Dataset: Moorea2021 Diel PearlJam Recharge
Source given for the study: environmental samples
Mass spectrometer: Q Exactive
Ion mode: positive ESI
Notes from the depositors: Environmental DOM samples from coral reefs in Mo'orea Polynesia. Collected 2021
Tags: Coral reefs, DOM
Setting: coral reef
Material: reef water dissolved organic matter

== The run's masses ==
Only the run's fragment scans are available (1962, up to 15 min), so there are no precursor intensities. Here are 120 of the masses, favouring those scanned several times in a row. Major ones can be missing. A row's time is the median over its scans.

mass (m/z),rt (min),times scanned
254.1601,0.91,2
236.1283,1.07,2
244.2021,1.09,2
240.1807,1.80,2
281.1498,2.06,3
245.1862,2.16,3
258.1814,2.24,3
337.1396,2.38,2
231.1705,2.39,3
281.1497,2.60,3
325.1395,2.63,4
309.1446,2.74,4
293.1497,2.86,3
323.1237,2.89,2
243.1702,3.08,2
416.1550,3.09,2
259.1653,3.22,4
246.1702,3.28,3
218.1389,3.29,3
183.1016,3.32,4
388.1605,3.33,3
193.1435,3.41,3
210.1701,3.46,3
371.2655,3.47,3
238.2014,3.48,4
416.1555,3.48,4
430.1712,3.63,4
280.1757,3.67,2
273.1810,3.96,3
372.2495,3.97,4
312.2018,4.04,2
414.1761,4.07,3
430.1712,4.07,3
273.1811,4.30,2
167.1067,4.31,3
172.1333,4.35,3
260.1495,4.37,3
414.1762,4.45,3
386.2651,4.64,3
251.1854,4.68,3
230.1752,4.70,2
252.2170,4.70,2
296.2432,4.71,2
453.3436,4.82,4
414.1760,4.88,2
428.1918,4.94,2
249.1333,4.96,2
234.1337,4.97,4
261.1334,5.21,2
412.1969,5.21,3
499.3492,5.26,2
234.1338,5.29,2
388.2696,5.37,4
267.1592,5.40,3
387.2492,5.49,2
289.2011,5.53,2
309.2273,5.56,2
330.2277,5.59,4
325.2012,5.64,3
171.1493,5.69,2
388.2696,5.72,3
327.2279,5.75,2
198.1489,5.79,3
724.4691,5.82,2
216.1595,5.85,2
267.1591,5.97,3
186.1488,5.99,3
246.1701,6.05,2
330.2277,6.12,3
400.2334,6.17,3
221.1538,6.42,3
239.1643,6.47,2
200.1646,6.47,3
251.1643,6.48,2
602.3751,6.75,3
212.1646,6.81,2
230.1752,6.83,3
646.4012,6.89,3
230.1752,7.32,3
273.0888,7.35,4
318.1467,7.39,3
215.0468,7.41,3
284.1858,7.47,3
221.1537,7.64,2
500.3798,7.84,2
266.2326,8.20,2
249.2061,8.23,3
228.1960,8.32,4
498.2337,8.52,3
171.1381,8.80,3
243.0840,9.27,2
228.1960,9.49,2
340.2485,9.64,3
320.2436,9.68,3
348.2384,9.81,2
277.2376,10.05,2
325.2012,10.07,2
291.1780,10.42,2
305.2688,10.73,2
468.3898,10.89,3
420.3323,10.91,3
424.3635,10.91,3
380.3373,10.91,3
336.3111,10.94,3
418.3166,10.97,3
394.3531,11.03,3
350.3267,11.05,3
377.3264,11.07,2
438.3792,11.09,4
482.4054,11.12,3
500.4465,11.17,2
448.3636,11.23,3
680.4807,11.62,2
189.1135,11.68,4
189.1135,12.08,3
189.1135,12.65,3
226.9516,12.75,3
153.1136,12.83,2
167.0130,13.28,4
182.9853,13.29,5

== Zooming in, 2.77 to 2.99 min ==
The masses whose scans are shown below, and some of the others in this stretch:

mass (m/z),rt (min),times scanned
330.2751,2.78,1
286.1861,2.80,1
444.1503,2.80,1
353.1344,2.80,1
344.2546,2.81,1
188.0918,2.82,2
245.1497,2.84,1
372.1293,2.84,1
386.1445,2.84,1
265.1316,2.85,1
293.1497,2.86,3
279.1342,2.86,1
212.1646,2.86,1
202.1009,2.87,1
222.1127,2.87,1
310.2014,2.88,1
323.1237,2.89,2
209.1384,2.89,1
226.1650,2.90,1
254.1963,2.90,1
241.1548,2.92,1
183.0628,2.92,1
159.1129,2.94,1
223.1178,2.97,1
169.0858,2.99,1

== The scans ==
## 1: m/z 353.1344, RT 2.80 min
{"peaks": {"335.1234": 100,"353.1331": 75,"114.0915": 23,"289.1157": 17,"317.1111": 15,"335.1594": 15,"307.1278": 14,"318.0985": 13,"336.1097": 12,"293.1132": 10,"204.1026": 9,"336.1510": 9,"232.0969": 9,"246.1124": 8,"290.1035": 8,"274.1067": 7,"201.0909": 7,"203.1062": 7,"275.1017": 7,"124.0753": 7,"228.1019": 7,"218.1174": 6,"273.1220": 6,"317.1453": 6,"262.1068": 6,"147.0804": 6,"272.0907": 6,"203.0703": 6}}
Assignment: Best ion formula, uncertain: C16H21N2O7+. Confidence 0.90.
Annotated peaks:
- 114.0915: C6H12NO+
- 124.0753: C7H10NO+
- 147.0804: C10H11O+
- 201.0909: C13H13O2+
- 203.0703: C12H11O3+
- 203.1062: C13H15O2+
- 204.1026: C12H14NO2+
- 218.1174: C13H16NO2+
- 228.1019: C14H14NO2+
- 232.0969: C13H14NO3+
- 246.1124: C14H16NO3+
- 262.1068: C14H16NO4+ (C2H5NO3 lost)
- 274.1067: C15H16NO4+ (CH5NO3 lost)
- 289.1157: C12H19NO7+•
- 290.1035: C15H16NO5+ (CH5NO2 lost)
- 293.1132: C14H17N2O5+ (C2H4O2 lost)
- 318.0985: C16H16NO6+ (H2O + NH3 lost)
- 335.1234: C16H19N2O6+ (H2O lost)
- 353.1331: precursor

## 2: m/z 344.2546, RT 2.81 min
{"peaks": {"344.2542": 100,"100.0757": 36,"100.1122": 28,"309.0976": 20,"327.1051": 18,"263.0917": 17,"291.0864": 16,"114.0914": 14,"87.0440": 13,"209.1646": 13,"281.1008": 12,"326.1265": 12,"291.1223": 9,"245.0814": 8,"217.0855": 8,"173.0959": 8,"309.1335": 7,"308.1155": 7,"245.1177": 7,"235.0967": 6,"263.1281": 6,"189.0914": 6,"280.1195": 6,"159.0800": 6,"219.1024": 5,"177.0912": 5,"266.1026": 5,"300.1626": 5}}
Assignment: The ion is C17H34N3O4+. This scan alone may not settle the call.

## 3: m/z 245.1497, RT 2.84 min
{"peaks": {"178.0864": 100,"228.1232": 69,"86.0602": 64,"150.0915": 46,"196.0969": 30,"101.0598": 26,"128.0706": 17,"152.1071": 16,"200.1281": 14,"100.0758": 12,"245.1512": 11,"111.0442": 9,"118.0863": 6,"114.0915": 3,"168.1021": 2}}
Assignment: The ion is C11H21N2O4+. Confidence 0.99.
Annotated peaks:
- 86.0602: C4H8NO+
- 100.0758: C5H10NO+
- 101.0598: C5H9O2+
- 111.0442: C6H7O2+
- 118.0863: C5H12NO2+
- 128.0706: C6H10NO2+
- 150.0915: C9H12NO+
- 152.1071: C9H14NO+ (C2H7NO3 lost)
- 178.0864: C10H12NO2+
- 196.0969: C10H14NO3+
- 200.1281: C10H18NO3+ (CH3NO lost)
- 228.1232: C11H18NO4+ (NH3 lost)
- 245.1512: precursor

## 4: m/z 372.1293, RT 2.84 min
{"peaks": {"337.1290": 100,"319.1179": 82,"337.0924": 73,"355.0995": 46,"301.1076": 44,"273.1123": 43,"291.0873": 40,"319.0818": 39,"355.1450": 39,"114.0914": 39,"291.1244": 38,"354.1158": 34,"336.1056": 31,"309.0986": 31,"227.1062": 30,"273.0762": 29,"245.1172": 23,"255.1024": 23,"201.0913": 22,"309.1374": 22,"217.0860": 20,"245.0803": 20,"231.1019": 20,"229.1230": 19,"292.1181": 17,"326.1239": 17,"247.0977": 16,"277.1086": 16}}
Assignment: The ion is C16H22NO9+.

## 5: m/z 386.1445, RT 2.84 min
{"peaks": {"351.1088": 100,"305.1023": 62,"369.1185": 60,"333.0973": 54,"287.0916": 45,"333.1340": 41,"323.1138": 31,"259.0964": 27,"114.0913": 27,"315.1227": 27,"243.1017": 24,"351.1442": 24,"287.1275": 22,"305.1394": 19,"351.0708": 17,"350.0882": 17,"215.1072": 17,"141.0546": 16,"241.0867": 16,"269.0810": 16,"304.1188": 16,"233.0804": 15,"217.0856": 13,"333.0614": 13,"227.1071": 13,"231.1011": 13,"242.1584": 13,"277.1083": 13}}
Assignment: The ion is C17H24NO9+. Confidence 1.00.
Annotated peaks:
- 141.0546: C7H9O3+
- 215.1072: C14H15O2+
- 217.0856: C13H13O3+
- 227.1071: C15H15O2+
- 231.1011: C14H15O3+
- 233.0804: C13H13O4+
- 241.0867: C15H13O3+
- 243.1017: C15H15O3+
- 259.0964: C15H15O4+
- 269.0810: C16H13O4+
- 287.0916: C16H15O5+
- 304.1188: C16H18NO5+
- 305.1023: C16H17O6+
- 323.1138: C16H19O7+ (CH5NO2 lost)
- 333.0973: C17H17O7+ (2 H2O + NH3 lost)
- 351.1088: C17H19O8+ (H2O + NH3 lost)
- 369.1185: C17H21O9+ (NH3 lost)

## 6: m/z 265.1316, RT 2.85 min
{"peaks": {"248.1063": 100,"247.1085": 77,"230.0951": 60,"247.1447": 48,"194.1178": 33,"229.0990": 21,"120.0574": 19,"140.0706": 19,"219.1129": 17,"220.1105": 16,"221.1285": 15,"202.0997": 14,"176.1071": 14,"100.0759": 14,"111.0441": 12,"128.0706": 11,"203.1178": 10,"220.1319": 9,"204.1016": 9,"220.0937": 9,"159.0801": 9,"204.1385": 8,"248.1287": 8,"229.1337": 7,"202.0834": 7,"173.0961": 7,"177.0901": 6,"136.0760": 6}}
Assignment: Mass differences fit H2O + NH3 to 230.0951, CH3NO to 220.1105. Small ions: 136.0760 C8H10NO+, 128.0706 C6H10NO2+, 100.0759 C5H10NO+.

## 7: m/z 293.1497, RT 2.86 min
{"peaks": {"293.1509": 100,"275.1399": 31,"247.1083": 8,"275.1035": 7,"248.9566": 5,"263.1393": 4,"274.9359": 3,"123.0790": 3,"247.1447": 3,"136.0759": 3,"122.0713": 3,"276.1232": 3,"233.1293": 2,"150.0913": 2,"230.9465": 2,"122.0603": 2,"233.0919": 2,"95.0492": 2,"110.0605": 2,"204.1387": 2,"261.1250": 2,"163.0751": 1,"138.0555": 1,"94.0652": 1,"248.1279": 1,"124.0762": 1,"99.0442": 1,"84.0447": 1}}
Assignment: The ion is C15H21N2O4+. Confidence 0.99.
Annotated peaks:
- 84.0447: C4H6NO+
- 94.0652: C6H8N+
- 95.0492: C6H7O+
- 99.0442: C5H7O2+
- 110.0605: C6H8NO+
- 122.0603: C7H8NO+
- 124.0762: C7H10NO+
- 136.0759: C8H10NO+
- 138.0555: C7H8NO2+
- 150.0913: C9H12NO+
- 163.0751: C10H11O2+
- 204.1387: C13H18NO+ (C2H3NO3 lost)
- 233.0919: C12H13N2O3+ (C3H8O lost)
- 233.1293: C13H17N2O2+ (C2H4O2 lost)
- 247.1083: C13H15N2O3+ (C2H6O lost)
- 247.1447: C14H19N2O2+ (CH2O2 lost)
- 248.1279: C14H18NO3+ (CH3NO lost)
- 263.1393: C14H19N2O3+ (CH2O lost)
- 275.1399: C15H19N2O3+ (H2O lost)
- 276.1232: C15H18NO4+ (NH3 lost)
- 293.1509: precursor

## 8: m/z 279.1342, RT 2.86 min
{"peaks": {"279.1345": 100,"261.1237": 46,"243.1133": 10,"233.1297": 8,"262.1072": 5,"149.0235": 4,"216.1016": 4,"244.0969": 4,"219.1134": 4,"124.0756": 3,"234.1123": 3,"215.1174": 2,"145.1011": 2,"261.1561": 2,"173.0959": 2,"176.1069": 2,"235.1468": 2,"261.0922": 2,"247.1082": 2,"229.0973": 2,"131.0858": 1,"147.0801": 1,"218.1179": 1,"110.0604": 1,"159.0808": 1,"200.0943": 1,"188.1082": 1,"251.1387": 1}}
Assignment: The ion is C14H19N2O4+. Confidence 0.95.
Annotated peaks:
- 124.0756: C7H10NO+
- 145.1011: C11H13+
- 149.0235: C8H5O3+
- 173.0959: C12H13O+
- 176.1069: C11H14NO+
- 215.1174: C13H15N2O+ (CH2O2 + H2O lost)
- 216.1016: C13H14NO2+ (CH5NO2 lost)
- 219.1134: C12H15N2O2+ (C2H4O2 lost)
- 234.1123: C13H16NO3+ (CH3NO lost)
- 243.1133: C14H15N2O2+ (2 H2O lost)
- 244.0969: C14H14NO3+ (H2O + NH3 lost)
- 261.1237: C14H17N2O3+ (H2O lost)
- 262.1072: C14H16NO4+ (NH3 lost)
- 279.1345: precursor

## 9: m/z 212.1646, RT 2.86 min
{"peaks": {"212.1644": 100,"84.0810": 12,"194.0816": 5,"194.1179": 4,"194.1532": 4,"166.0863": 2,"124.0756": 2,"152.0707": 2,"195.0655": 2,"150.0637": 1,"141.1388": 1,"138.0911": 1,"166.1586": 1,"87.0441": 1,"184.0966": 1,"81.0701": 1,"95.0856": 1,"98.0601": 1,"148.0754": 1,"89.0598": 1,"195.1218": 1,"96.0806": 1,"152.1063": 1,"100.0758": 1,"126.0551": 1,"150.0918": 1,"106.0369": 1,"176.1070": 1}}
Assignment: The ion is C12H22NO2+. Confidence 0.99.
Annotated peaks:
- 81.0701: C6H9+
- 84.0810: C5H10N+
- 87.0441: C4H7O2+
- 95.0856: C7H11+
- 96.0806: C6H10N+
- 98.0601: C5H8NO+
- 100.0758: C5H10NO+
- 124.0756: C7H10NO+ (C5H12O lost)
- 126.0551: C6H8NO2+ (C6H14 lost)
- 138.0911: C8H12NO+ (C4H10O lost)
- 150.0918: C9H12NO+
- 152.1063: C9H14NO+ (C3H8O lost)
- 166.1586: C11H20N+ (CH2O2 lost)
- 194.1532: C12H20NO+ (H2O lost)
- 212.1644: precursor

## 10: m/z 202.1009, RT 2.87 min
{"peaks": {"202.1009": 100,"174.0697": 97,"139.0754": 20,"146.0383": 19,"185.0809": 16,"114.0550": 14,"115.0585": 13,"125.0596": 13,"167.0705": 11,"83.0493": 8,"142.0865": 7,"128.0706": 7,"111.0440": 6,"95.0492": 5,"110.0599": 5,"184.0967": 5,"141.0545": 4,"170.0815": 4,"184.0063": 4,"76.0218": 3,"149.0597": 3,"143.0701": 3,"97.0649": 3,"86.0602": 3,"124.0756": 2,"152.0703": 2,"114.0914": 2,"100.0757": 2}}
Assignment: C8H16N3OS+; most likely C8H15N3OS as [M+H]+. No structure assigned. This scan alone may not settle the call. Confidence 0.76.
Annotated peaks:
- 83.0493: C5H7O+
- 95.0492: C6H7O+
- 110.0599: C6H8NO+ (C2H8N2S lost)
- 115.0585: C6H11S+ (C2H5N3O lost)
- 146.0383: C4H8N3OS+ (C4H8 lost)
- 174.0697: C6H12N3OS+ (C2H4 lost)
- 202.1009: precursor

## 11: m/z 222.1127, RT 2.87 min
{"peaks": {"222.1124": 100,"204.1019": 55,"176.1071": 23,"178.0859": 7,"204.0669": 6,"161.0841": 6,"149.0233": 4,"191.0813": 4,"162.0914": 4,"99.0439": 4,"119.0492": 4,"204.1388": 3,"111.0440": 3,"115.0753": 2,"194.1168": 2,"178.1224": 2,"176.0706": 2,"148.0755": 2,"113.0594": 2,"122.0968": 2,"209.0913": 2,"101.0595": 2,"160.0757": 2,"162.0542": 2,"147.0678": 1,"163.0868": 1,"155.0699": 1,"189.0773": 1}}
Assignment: C12H16NO3+; most likely C12H15NO3 as [M+H]+. No structure assigned. Confidence 0.86.
Annotated peaks:
- 99.0439: C5H7O2+
- 111.0440: C6H7O2+
- 115.0753: C6H11O2+
- 119.0492: C8H7O+
- 149.0233: C8H5O3+ (C4H11N lost)
- 161.0841: C10H11NO+•
- 162.0914: C10H12NO+ (C2H4O2 lost)
- 176.0706: C10H10NO2+ (C2H6O lost)
- 176.1071: C11H14NO+ (CH2O2 lost)
- 178.0859: C10H12NO2+ (C2H4O lost)
- 178.1224: C11H16NO+ (CO2 lost)
- 194.1168: C11H16NO2+ (CO lost)
- 204.1019: C12H14NO2+ (H2O lost)
- 222.1124: precursor

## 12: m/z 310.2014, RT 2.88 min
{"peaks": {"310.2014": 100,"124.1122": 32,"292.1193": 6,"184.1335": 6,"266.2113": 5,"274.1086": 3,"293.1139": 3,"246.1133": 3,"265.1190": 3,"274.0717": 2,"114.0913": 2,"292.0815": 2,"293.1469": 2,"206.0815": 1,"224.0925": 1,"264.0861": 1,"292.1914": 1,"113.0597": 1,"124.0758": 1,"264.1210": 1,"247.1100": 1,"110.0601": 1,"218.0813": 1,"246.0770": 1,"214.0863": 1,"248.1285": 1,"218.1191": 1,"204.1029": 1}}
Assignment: Best ion formula, uncertain: C17H28NO4+. This scan alone may not settle the call. Confidence 0.74.
Annotated peaks:
- 114.0913: C6H12NO+
- 124.1122: C8H14N+
- 184.1335: C10H18NO2+
- 224.0925: C11H14NO4+ (C6H14 lost)
- 266.2113: C16H28NO2+ (CO2 lost)
- 292.1914: C17H26NO3+ (H2O lost)
- 310.2014: precursor

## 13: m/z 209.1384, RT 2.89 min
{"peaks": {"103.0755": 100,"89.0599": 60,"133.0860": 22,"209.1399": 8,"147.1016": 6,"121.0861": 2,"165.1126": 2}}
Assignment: The ion is C9H21O5+. Confidence 1.00. Likely class: Organooxygen compounds.
Annotated peaks:
- 89.0599: C4H9O2+
- 103.0755: C5H11O2+
- 133.0860: C6H13O3+ (C3H8O2 lost)
- 147.1016: C7H15O3+ (C2H6O2 lost)
- 209.1399: precursor

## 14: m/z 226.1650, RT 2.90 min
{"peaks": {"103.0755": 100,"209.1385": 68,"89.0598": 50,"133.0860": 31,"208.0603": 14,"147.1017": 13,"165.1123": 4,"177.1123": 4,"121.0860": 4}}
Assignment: [M+NH4]+ of C9H20O5, probably COCCOCCOCCOCCO. Confidence 0.81. Likely class: Organooxygen compounds.
Possible structures for C9H20O5 [M+NH4]+ (probability):
- COCCOCCOCCOCCO: 81%
- something else: 19%
Annotated peaks:
- 89.0598: C4H9O2+
- 103.0755: C5H11O2+ (piece *CCOCCOC)
- 121.0860: C5H13O3+
- 133.0860: C6H13O3+
- 147.1017: C7H15O3+ (piece *CCOCCOCCOC)
- 165.1123: C7H17O4+ (C2H7NO lost)
- 177.1123: C8H17O4+
- 209.1385: C9H21O5+ (NH3 lost)

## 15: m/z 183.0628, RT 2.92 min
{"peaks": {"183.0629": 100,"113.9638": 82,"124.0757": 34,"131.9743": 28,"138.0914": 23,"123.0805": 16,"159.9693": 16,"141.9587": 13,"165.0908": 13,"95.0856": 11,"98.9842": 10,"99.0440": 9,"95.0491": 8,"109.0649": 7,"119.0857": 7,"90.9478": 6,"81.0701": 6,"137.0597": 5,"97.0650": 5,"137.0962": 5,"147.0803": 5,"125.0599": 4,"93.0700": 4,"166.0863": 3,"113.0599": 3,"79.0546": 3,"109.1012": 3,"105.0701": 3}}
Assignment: Best ion formula, uncertain: C7H12NaO4+. This scan alone may not settle the call. Some main peaks are unassigned, so the spectrum may be mixed.

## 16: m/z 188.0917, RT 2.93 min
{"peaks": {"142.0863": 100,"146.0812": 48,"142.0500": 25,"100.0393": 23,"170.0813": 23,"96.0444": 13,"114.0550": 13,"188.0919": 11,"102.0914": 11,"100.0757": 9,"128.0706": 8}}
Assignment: C8H14NO4+; most likely C8H13NO4 as [M+H]+. No structure assigned. Confidence 0.94.
Annotated peaks:
- 96.0444: C5H6NO+ (C3H8O3 lost)
- 100.0393: C4H6NO2+ (C4H8O2 lost)
- 100.0757: C5H10NO+ (C3H4O3 lost)
- 102.0914: C5H12NO+ (C3H2O3 lost)
- 114.0550: C5H8NO2+ (C3H6O2 lost)
- 128.0706: C6H10NO2+ (C2H4O2 lost)
- 142.0500: C6H8NO3+ (C2H6O lost)
- 142.0863: C7H12NO2+ (CH2O2 lost)
- 146.0812: C6H12NO3+ (C2H2O lost)
- 170.0813: C8H12NO3+ (H2O lost)
- 188.0919: precursor

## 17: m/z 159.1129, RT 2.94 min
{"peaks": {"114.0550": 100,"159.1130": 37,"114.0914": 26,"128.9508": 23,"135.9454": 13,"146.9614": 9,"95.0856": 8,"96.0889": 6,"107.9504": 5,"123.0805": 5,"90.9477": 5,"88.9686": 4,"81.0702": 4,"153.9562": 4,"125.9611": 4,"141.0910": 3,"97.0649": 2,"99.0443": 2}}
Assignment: C7H15N2O2+; most likely C7H14N2O2 as [M+H]+. No structure assigned. Confidence 0.85.
Annotated peaks:
- 114.0550: C5H8NO2+ (C2H7N lost)
- 114.0914: C6H12NO+ (CH3NO lost)
- 159.1130: precursor

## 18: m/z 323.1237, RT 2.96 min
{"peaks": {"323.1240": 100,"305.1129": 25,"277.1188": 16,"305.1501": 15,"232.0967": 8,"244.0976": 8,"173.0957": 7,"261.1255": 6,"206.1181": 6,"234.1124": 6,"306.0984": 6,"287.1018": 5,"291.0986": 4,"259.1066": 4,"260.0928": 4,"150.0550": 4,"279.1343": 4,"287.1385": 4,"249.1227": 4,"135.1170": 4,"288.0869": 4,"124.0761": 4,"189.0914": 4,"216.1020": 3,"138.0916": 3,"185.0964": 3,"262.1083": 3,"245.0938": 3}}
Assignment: C15H19N2O6+; most likely C15H18N2O6 as [M+H]+. No structure assigned. This scan alone may not settle the call. Confidence 0.75.
Annotated peaks:
- 124.0761: C7H10NO+
- 135.1170: C10H15+
- 138.0916: C8H12NO+
- 150.0550: C8H8NO2+
- 173.0957: C12H13O+
- 185.0964: C13H13O+
- 189.0914: C12H13O2+
- 206.1181: C12H16NO2+
- 216.1020: C13H14NO2+
- 232.0967: C13H14NO3+ (C2H5NO3 lost)
- 234.1124: C13H16NO3+ (C2H3NO3 lost)
- 244.0976: C14H14NO3+ (CH5NO3 lost)
- 249.1227: C13H17N2O3+ (C2H2O3 lost)
- 260.0928: C14H14NO4+ (CH5NO2 lost)
- 262.1083: C14H16NO4+ (CH3NO2 lost)
- 277.1188: C14H17N2O4+ (CH2O2 lost)
- 279.1343: C14H19N2O4+ (CO2 lost)
- 288.0869: C15H14NO5+ (H2O + NH3 lost)
- 291.0986: C14H15N2O5+ (CH4O lost)
- 305.1129: C15H17N2O5+ (H2O lost)
- 306.0984: C15H16NO6+ (NH3 lost)
- 323.1240: precursor

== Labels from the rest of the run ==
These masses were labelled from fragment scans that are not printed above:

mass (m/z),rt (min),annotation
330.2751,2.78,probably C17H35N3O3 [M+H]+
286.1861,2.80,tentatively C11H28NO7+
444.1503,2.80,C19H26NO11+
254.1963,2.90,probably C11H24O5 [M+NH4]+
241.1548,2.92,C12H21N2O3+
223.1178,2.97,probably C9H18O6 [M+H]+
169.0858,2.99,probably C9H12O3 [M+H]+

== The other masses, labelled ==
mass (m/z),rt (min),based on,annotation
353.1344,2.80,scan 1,tentatively C16H21N2O7+
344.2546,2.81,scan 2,probably C17H34N3O4+
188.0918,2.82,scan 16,probably C8H13NO4 [M+H]+
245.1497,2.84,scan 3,C11H21N2O4+
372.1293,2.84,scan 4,probably C16H22NO9+
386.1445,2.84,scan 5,C17H24NO9+
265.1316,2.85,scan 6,not assigned
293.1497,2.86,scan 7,C15H21N2O4+
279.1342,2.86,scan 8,C14H19N2O4+
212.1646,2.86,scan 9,C12H22NO2+
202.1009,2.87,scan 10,probably C8H15N3OS [M+H]+
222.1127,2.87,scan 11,probably C12H15NO3 [M+H]+
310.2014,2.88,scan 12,tentatively C17H28NO4+
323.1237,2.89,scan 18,probably C15H18N2O6 [M+H]+
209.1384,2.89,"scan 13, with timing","probably [M+H]+ of the molecule that gives 226.1650 (likely COCCOCCOCCOCCO), usually a lab contaminant"
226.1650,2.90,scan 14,"likely COCCOCCOCCOCCO, C9H20O5 [M+NH4]+, usually a lab contaminant"
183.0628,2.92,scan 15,tentatively C7H12NaO4+ (the spectrum may be mixed)
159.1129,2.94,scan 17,probably C7H14N2O2 [M+H]+

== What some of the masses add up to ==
- At 2.90 min, 2 masses probably come from one molecule, likely COCCOCCOCCOCCO (C9H20O5), usually a lab contaminant: 226.1650 [M+NH4]+ and 209.1384 [M+H]+.